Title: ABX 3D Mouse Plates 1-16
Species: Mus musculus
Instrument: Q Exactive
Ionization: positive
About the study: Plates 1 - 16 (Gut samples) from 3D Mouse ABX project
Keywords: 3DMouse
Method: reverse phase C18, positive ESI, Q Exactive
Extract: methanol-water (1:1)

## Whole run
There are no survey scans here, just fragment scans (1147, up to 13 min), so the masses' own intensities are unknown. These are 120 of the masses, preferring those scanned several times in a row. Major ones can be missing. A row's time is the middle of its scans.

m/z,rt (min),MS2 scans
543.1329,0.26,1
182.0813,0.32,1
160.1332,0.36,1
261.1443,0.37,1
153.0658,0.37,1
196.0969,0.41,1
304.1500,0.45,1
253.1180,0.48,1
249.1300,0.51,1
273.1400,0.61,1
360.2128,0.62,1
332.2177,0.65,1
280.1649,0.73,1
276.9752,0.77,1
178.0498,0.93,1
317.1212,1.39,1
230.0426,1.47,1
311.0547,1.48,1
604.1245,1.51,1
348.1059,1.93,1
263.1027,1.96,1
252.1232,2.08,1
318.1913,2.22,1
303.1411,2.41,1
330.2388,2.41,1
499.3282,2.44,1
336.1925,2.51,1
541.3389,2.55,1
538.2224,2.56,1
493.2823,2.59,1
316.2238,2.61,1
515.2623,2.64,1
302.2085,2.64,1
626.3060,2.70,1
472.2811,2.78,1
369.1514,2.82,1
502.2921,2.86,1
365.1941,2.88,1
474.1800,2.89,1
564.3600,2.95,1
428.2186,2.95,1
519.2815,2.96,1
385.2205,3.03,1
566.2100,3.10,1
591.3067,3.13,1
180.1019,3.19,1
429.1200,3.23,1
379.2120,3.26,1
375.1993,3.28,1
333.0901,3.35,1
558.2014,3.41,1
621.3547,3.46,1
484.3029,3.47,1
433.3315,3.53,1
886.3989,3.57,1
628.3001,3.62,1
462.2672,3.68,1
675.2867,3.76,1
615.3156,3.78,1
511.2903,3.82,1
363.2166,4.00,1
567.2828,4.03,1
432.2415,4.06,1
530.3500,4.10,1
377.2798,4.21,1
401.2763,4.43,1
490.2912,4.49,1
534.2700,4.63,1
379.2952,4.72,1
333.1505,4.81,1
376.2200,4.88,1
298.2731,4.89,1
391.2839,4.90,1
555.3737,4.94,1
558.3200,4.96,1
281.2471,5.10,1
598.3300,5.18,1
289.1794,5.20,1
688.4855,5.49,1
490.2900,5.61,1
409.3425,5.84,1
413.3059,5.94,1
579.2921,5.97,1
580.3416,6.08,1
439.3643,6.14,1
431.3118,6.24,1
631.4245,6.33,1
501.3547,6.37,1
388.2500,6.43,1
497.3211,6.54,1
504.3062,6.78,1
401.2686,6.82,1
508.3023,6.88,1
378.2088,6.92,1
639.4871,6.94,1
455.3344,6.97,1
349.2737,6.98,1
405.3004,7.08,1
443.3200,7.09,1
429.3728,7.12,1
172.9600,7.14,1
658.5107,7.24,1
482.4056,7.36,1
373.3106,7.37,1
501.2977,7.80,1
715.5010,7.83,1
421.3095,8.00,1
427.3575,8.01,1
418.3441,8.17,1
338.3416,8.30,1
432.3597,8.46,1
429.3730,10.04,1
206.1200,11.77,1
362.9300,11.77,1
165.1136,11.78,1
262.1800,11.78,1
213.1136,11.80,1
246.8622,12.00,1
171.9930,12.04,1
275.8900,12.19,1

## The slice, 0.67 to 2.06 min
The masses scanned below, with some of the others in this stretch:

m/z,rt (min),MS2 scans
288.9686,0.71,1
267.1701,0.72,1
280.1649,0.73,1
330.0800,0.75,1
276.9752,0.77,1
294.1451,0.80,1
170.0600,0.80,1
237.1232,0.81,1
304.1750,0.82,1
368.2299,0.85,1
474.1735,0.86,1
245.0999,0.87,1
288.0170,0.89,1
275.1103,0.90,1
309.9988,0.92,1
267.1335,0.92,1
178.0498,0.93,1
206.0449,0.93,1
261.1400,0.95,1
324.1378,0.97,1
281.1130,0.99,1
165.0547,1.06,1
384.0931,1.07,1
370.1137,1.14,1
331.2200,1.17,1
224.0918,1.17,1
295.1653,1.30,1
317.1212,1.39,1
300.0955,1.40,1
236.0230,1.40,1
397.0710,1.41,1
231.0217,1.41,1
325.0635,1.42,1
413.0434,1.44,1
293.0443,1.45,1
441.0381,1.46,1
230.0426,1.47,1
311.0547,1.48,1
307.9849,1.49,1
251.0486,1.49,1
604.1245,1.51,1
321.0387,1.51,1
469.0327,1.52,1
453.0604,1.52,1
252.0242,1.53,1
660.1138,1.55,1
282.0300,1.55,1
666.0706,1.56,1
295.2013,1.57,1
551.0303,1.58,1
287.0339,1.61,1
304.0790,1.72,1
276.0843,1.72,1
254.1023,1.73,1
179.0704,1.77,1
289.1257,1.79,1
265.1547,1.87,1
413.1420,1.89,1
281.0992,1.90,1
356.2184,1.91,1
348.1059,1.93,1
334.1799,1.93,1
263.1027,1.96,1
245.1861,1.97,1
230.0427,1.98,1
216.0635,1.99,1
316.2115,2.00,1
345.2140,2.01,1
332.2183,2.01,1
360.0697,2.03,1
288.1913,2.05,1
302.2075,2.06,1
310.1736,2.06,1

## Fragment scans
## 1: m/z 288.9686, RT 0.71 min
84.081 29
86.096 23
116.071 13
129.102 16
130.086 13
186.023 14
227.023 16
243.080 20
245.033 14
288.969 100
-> Low-mass fragments fit 86.096 C5H12N+, 84.081 C5H10N+.

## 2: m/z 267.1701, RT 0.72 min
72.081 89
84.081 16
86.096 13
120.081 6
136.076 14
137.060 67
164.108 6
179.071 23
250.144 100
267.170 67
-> [M+H]+ of C14H22N2O3, probably COc1cc(CCC(=O)NCCCCN)ccc1O. Confidence 0.75. Class: Phenols.
Possible structures for C14H22N2O3 [M+H]+ (probability):
COc1cc(CCC(=O)NCCCCN)ccc1O (0.75)
other (0.25)
Assigned peaks:
267.170 C14H23N2O3+ (precursor)
250.144 C14H20NO3+ (NH3 lost)
179.071 C10H11O3+ (C4H12N2 lost)
164.108 C10H14NO+
137.060 C8H9O2+
136.076 C8H10NO+
120.081 C8H10N+
86.096 C5H12N+
84.081 C5H10N+
72.081 C4H10N+

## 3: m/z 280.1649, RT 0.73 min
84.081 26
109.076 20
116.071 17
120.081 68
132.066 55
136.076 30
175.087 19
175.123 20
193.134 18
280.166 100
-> Best ion formula, uncertain: C14H22N3O3+. Confidence 0.62. Class: Carboxylic acids and derivatives.
Assigned peaks:
280.166 C14H22N3O3+ (precursor)
193.134 C11H17N2O+ (C3H5NO2 lost)
175.123 C11H15N2+
175.087 C10H11N2O+
136.076 C8H10NO+
132.066 C5H10NO3+
120.081 C8H10N+
116.071 C5H10NO2+
109.076 C6H9N2+
84.081 C5H10N+

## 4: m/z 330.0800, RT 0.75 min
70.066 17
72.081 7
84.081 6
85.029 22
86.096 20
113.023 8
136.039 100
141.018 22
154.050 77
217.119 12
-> C13H16NO9+; most likely C13H15NO9 as [M+H]+. No structure assigned. Confidence 0.92. Class: Organooxygen compounds.
Assigned peaks:
154.050 C7H8NO3+
141.018 C6H5O4+
136.039 C7H6NO2+
113.023 C5H5O3+
86.096 C5H12N+
85.029 C4H5O2+
84.081 C5H10N+
72.081 C4H10N+
70.066 C4H8N+

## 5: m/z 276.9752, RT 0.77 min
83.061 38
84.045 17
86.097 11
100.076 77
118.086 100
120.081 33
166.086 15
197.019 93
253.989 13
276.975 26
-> Mass differences fit SO3 to 197.019.

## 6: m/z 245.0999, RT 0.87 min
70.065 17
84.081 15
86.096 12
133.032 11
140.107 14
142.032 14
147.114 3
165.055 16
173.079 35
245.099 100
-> Low-mass fragments fit 140.107 C8H14NO+, 86.096 C5H12N+, 84.081 C5H10N+, 70.065 C4H8N+.

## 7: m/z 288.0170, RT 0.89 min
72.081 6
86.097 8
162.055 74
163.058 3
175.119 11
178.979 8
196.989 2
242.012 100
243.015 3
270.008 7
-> C10H10NO7S+; most likely C10H9NO7S as [M+H]+. No structure assigned. Confidence 0.97.
Possible structures for C10H9NO7S [M+H]+ (probability):
O=C(O)CC1C(=O)Nc2ccc(OS(=O)(=O)O)cc21 (in silico) (0.14)
other (0.86)
Assigned peaks:
270.008 C10H8NO6S+ (H2O lost)
242.012 C9H8NO5S+ (CH2O2 lost)
162.055 C9H8NO2+

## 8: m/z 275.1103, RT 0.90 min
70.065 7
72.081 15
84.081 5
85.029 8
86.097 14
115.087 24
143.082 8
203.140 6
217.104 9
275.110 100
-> Low-mass fragments fit 143.082 C6H11N2O2+, 115.087 C5H11N2O+, 86.097 C5H12N+, 85.029 C4H5O2+, 84.081 C5H10N+, 72.081 C4H10N+, 70.065 C4H8N+. Ranked ion formulas (unconfirmed): C8H15N6O5+ 0.22.

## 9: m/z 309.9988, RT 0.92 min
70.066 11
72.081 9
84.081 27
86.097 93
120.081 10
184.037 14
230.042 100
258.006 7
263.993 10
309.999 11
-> Appears at about the same time as scan 7, and together they fit one molecule, C10H9NO7S, as [M+H]+ there and [M+Na]+ here. The ion is then C10H9NNaO7S+.

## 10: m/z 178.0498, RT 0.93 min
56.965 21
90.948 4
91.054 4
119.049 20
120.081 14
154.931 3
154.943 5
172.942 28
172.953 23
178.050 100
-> The ion is C9H8NO3+. May be an in-source fragment.

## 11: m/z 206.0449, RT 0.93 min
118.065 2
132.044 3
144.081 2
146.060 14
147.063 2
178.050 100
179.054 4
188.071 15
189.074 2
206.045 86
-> [M+H]+ of C10H7NO4, probably xanthurenic acid, O=C(O)c1cc(O)c2cccc(O)c2n1. Confidence 0.75. Class: Quinolines and derivatives.
Possible structures for C10H7NO4 [M+H]+ (probability):
xanthurenic acid, O=C(O)c1cc(O)c2cccc(O)c2n1 (0.75)
other (0.25)
Assigned peaks:
206.045 C10H8NO4+ (precursor)
178.050 C9H8NO3+ (CO lost)

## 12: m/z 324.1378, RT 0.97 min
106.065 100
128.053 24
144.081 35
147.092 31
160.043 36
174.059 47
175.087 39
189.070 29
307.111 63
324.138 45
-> Tentatively CC1(C)SC(CNC(=O)C(N)c2ccccc2)NC1C(=O)O or a related isomer (C15H21N3O3S, [M+H]+). Confidence 0.52. Class: Carboxylic acids and derivatives.
Possible structures for C15H21N3O3S [M+H]+ (probability):
CC1(C)SC(CNC(=O)C(N)c2ccccc2)NC1C(=O)O (0.39)
other (0.61)
Assigned peaks:
324.138 C15H22N3O3S+ (precursor)
307.111 C15H19N2O3S+ (NH3 lost)
189.070 C7H13N2O2S+
175.087 C10H11N2O+
174.059 C7H12NO2S+
160.043 C6H10NO2S+
147.092 C9H11N2+
144.081 C10H10N+
128.053 C6H10NS+
106.065 C7H8N+

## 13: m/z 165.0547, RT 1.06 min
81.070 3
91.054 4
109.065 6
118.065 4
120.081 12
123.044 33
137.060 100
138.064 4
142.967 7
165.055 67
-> Formula only (level 4): ion C9H9O3+; adduct uncertain.
Assigned peaks:
165.055 C9H9O3+ (precursor)
137.060 C8H9O2+ (CO lost)
123.044 C7H7O2+ (C2H2O lost)
109.065 C7H9O+ (C2O2 lost)

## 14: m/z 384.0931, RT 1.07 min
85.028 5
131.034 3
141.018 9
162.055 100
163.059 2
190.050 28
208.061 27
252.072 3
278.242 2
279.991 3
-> C16H18NO10+; most likely C16H17NO10 as [M+H]+. No structure assigned. Confidence 0.98. Class: Organooxygen compounds.
Assigned peaks:
208.061 C10H10NO4+
190.050 C10H8NO3+
162.055 C9H8NO2+
141.018 C6H5O4+
85.028 C4H5O2+

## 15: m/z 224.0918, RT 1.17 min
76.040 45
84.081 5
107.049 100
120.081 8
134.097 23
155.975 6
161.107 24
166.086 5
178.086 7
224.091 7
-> [M+H]+ of C11H13NO4, probably 2-[3-(4-hydroxyphenyl)propanoylamino]acetic acid, O=C(O)CNC(=O)CCc1ccc(O)cc1. Confidence 0.72. Class: Carboxylic acids and derivatives.
Possible structures for C11H13NO4 [M+H]+ (probability):
2-[3-(4-hydroxyphenyl)propanoylamino]acetic acid, O=C(O)CNC(=O)CCc1ccc(O)cc1 (0.72)
other (0.28)
Assigned peaks:
224.091 C11H14NO4+ (precursor)
178.086 C10H12NO2+ (CH2O2 lost)
166.086 C9H12NO2+ (C2H2O2 lost)
134.097 C9H12N+ (C2H2O4 lost)
120.081 C8H10N+
107.049 C7H7O+ hydroxybenzyl
84.081 C5H10N+
76.040 C2H6NO2+

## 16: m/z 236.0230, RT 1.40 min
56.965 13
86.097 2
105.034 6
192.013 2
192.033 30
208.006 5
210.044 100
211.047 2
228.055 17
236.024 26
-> Reads as calcium adduct ion (CaC9H10NO4+). Confidence 0.58.

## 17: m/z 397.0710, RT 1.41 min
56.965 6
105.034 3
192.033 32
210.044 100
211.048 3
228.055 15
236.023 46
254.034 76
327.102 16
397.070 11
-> Ranked ion formulas (unconfirmed): C16H17N2O8S+ 0.08.

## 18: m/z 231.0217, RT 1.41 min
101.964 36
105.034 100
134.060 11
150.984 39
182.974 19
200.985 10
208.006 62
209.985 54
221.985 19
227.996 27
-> No confident match or formula.

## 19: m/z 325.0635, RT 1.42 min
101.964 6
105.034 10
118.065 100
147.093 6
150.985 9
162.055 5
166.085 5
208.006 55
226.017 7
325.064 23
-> Low-mass fragments fit 118.065 C8H8N+. Ranked ion formulas (unconfirmed): C11H14N2NaO8+ 0.27.

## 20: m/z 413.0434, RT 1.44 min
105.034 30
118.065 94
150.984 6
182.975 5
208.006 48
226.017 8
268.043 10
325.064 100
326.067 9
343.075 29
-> Reads as iron adduct ion (FeC18H17N2O6+). Confidence 0.65.

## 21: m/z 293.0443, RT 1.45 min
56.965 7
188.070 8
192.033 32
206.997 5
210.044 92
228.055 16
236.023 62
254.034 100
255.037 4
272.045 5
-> Reads as calcium adduct ion (CaC11H13N2O5+). Confidence 0.75.

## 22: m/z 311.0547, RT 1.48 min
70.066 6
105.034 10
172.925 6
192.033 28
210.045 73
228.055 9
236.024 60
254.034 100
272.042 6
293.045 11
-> Likely metal adduct ion. Confidence 0.50.

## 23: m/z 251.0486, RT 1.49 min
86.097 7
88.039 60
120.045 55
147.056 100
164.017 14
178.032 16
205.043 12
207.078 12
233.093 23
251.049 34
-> C11H11N2O3S+; most likely C11H10N2O3S as [M+H]+. No structure assigned. Confidence 0.95.
Possible structures for C11H10N2O3S [M+H]+ (probability):
O=C(O)C1CSC2(N1)C(=O)Nc1ccccc12 (0.26)
O=C(O)C1CSC2Nc3ccccc3C(=O)N21 (in silico) (0.09)
other (0.65)
Assigned peaks:
251.049 C11H11N2O3S+ (precursor)
207.078 C10H11N2O3+ (CS lost)
205.043 C10H9N2OS+ (CH2O2 lost)
178.032 C9H8NOS+ (C2H3NO2 lost)
164.017 C8H6NOS+ (C3H5NO2 lost)
147.056 C8H7N2O+
120.045 C7H6NO+
88.039 C3H6NO2+

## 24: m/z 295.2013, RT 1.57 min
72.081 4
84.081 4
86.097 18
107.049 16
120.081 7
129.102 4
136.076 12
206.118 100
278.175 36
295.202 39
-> The ion is C16H27N2O3+. Confidence 0.99.
Assigned peaks:
295.202 C16H27N2O3+ (precursor)
278.175 C16H24NO3+ (NH3 lost)
206.118 C12H16NO2+ (C4H11NO lost)
136.076 C8H10NO+
120.081 C8H10N+
107.049 C7H7O+
86.097 C5H12N+

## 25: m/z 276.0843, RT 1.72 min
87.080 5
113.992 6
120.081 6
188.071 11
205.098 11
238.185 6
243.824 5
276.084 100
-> C12H15NNaO5+; most likely C12H15NO5 as [M+Na]+. No structure assigned. Confidence 0.91. Class: Carboxylic acids and derivatives. This ion alone may not settle the call.
Assigned peaks:
276.084 C12H15NNaO5+ (precursor)
188.071 C11H10NO2+
120.081 C8H10N+
87.080 C5H11O+

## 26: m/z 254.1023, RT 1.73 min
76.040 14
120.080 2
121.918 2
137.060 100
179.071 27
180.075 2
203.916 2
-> Elutes with scan 25, and together they fit one molecule, C12H15NO5, as [M+Na]+ there and [M+H]+ here. The ion is then C12H16NO5+.
Possible structures for C12H15NO5 [M+H]+ (probability):
2-[3-(4-hydroxy-3-methoxyphenyl)propanoylamino]acetic acid, COc1cc(CCC(=O)NCC(=O)O)ccc1O (in silico) (0.15)
other (0.85)
Assigned peaks:
179.071 C10H11O3+ (C2H5NO2 lost)
137.060 C8H9O2+
76.040 C2H6NO2+

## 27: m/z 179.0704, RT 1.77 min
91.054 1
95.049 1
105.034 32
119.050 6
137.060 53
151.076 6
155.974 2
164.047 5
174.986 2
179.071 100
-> The ion is C10H11O3+. Confidence 1.00.
Assigned peaks:
179.071 C10H11O3+ (precursor)
164.047 C9H8O3+•
151.076 C9H11O2+ (CO lost)
137.060 C8H9O2+ (C2H2O lost)
119.050 C8H7O+ (C2H4O2 lost)
105.034 C7H5O+ (C3H6O2 lost)

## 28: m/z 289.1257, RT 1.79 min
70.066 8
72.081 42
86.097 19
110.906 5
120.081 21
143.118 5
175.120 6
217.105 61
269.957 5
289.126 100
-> Low-mass fragments fit 143.118 C7H15N2O+, 86.097 C5H12N+, 72.081 C4H10N+, 70.066 C4H8N+. Ranked ion formulas (unconfirmed): C9H17N6O5+ 0.09.

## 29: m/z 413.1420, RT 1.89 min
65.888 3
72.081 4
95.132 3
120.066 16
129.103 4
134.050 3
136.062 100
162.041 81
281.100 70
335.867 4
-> [M+H]+ of C15H20N6O8, probably N6-Threonylcarbamoyladenosine, CC(O)C(NC(=O)Nc1ncnc2c1ncn2C1OC(CO)C(O)C1O)C(=O)O. Confidence 0.76. Class: Purine nucleosides.
Possible structures for C15H20N6O8 [M+H]+ (probability):
N6-Threonylcarbamoyladenosine, CC(O)C(NC(=O)Nc1ncnc2c1ncn2C1OC(CO)C(O)C1O)C(=O)O (0.76)
other (0.24)
Assigned peaks:
281.100 C10H13N6O4+
162.041 C6H4N5O+
136.062 C5H6N5+ protonated adenine
120.066 C4H10NO3+

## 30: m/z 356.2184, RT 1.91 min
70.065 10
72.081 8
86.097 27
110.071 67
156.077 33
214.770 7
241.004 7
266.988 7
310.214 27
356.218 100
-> C17H30N3O5+; most likely C17H29N3O5 as [M+H]+. No structure assigned. Confidence 0.83. Class: Carboxylic acids and derivatives.
Assigned peaks:
356.218 C17H30N3O5+ (precursor)
310.214 C16H28N3O3+ (CH2O2 lost)
156.077 C6H10N3O2+
110.071 C5H8N3+
86.097 C5H12N+
72.081 C4H10N+
70.065 C4H8N+

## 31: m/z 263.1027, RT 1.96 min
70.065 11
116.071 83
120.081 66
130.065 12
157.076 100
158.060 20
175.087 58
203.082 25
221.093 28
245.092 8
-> C13H15N2O4+; most likely C13H14N2O4 as [M+H]+. No structure assigned. Confidence 0.70.
Possible structures for C13H14N2O4 [M+H]+ (probability):
CC(=O)N1C(C(=O)O)CC2(O)c3ccccc3NC12 (0.16)
other (0.84)
Assigned peaks:
245.092 C13H13N2O3+ (H2O lost)
221.093 C11H13N2O3+ (C2H2O lost)
203.082 C11H11N2O2+ (C2H4O2 lost)
175.087 C10H11N2O+ (C3H4O3 lost)
158.060 C10H8NO+
157.076 C10H9N2+
130.065 C9H8N+
120.081 C8H10N+
116.071 C5H10NO2+
70.065 C4H8N+

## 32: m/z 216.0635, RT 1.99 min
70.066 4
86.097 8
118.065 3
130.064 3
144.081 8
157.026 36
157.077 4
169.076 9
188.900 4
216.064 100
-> Best ion formula, uncertain: C10H11NNaO3+. Confidence 0.53.
Assigned peaks:
216.064 C10H11NNaO3+ (precursor)
157.026 C8H6NaO2+ (C2H5NO lost)
130.064 C9H8N+ (CH3NaO3 lost)
118.065 C8H8N+ (C2H3NaO3 lost)
70.066 C4H8N+

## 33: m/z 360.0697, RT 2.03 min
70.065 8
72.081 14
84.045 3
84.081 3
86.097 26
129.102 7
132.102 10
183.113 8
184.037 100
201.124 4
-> Mass differences fit C6H8O6 to 184.037. Low-mass fragments fit 132.102 C6H14NO2+, 129.102 C6H13N2O+, 86.097 C5H12N+, 72.081 C4H10N+, 70.065 C4H8N+. Ranked ion formulas (unconfirmed): C11H15N5O7P+ 0.24.

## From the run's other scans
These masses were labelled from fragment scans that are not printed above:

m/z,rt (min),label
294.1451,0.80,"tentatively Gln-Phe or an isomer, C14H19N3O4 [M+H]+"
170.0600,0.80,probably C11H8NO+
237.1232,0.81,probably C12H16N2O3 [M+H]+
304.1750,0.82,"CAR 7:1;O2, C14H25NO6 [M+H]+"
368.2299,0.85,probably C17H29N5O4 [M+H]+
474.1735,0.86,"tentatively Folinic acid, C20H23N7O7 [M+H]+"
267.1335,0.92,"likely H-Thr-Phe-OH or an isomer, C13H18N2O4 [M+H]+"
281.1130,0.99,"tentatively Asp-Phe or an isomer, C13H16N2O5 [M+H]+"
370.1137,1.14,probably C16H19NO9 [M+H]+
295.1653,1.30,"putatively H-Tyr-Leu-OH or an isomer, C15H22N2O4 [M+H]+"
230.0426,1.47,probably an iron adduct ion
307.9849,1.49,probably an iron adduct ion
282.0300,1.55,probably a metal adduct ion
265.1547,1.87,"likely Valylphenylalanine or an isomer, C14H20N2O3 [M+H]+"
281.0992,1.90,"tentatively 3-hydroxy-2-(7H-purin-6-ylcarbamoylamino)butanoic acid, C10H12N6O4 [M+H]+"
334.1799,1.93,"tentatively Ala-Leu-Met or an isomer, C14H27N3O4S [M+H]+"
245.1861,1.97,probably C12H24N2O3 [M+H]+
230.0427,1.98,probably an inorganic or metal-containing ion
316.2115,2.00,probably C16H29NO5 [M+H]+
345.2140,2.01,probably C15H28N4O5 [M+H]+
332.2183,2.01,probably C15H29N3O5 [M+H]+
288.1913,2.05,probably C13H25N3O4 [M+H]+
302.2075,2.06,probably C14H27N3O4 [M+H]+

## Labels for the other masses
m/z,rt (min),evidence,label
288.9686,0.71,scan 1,unlabelled
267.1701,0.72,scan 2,"likely COc1cc(CCC(=O)NCCCCN)ccc1O, C14H22N2O3 [M+H]+"
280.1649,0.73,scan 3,tentatively C14H22N3O3+
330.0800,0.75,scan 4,probably C13H15NO9 [M+H]+
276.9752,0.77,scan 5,unlabelled
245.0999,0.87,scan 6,unlabelled
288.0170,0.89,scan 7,probably C10H9NO7S [M+H]+
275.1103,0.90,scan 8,unlabelled
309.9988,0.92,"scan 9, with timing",probably [M+Na]+ of the molecule that gives 288.0170 (C10H9NO7S)
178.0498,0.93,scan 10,probably C9H8NO3+
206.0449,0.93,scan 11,"likely xanthurenic acid, C10H7NO4 [M+H]+"
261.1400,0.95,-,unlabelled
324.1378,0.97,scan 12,"tentatively CC1(C)SC(CNC(=O)C(N)c2ccccc2)NC1C(=O)O or an isomer, C15H21N3O3S [M+H]+"
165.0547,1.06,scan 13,C9H9O3+
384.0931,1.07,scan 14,probably C16H17NO10 [M+H]+
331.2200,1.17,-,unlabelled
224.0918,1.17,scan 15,"likely 2-[3-(4-hydroxyphenyl)propanoylamino]acetic acid, C11H13NO4 [M+H]+"
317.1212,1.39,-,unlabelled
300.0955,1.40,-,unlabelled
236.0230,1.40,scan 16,probably a calcium adduct ion
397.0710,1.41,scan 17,unlabelled
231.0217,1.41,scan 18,unlabelled
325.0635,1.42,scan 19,unlabelled
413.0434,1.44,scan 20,probably an iron adduct ion
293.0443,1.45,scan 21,probably a calcium adduct ion
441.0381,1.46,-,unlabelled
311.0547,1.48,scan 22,probably a metal adduct ion
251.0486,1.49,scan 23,probably C11H10N2O3S [M+H]+
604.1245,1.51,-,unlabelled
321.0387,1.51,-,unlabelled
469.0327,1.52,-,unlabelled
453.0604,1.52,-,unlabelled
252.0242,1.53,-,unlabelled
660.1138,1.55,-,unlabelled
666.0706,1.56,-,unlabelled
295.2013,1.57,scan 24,C16H27N2O3+
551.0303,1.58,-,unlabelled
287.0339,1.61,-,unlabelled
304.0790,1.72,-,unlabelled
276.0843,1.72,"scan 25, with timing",probably [M+Na]+ of the molecule that gives 254.1023 (C12H15NO5)
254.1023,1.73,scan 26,probably C12H15NO5 [M+H]+
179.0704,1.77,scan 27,C10H11O3+
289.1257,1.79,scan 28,unlabelled
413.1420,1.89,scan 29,"likely N6-Threonylcarbamoyladenosine, C15H20N6O8 [M+H]+"
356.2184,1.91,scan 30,probably C17H29N3O5 [M+H]+
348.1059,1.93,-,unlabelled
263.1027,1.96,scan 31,probably C13H14N2O4 [M+H]+
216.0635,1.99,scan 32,tentatively C10H11NNaO3+
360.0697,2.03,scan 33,unlabelled
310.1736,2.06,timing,probably [M+Na]+ of the molecule that gives 288.1913 (C13H25N3O4)

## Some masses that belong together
- At 0.89 min, 2 masses probably come from one molecule, C10H9NO7S: 288.0170 [M+H]+ and 309.9988 [M+Na]+.
- At 1.73 min, 2 masses probably come from one molecule, C12H15NO5: 254.1023 [M+H]+ and 276.0843 [M+Na]+.
- At 2.05 min, 2 masses probably come from one molecule, C13H25N3O4: 288.1913 [M+H]+ and 310.1736 [M+Na]+.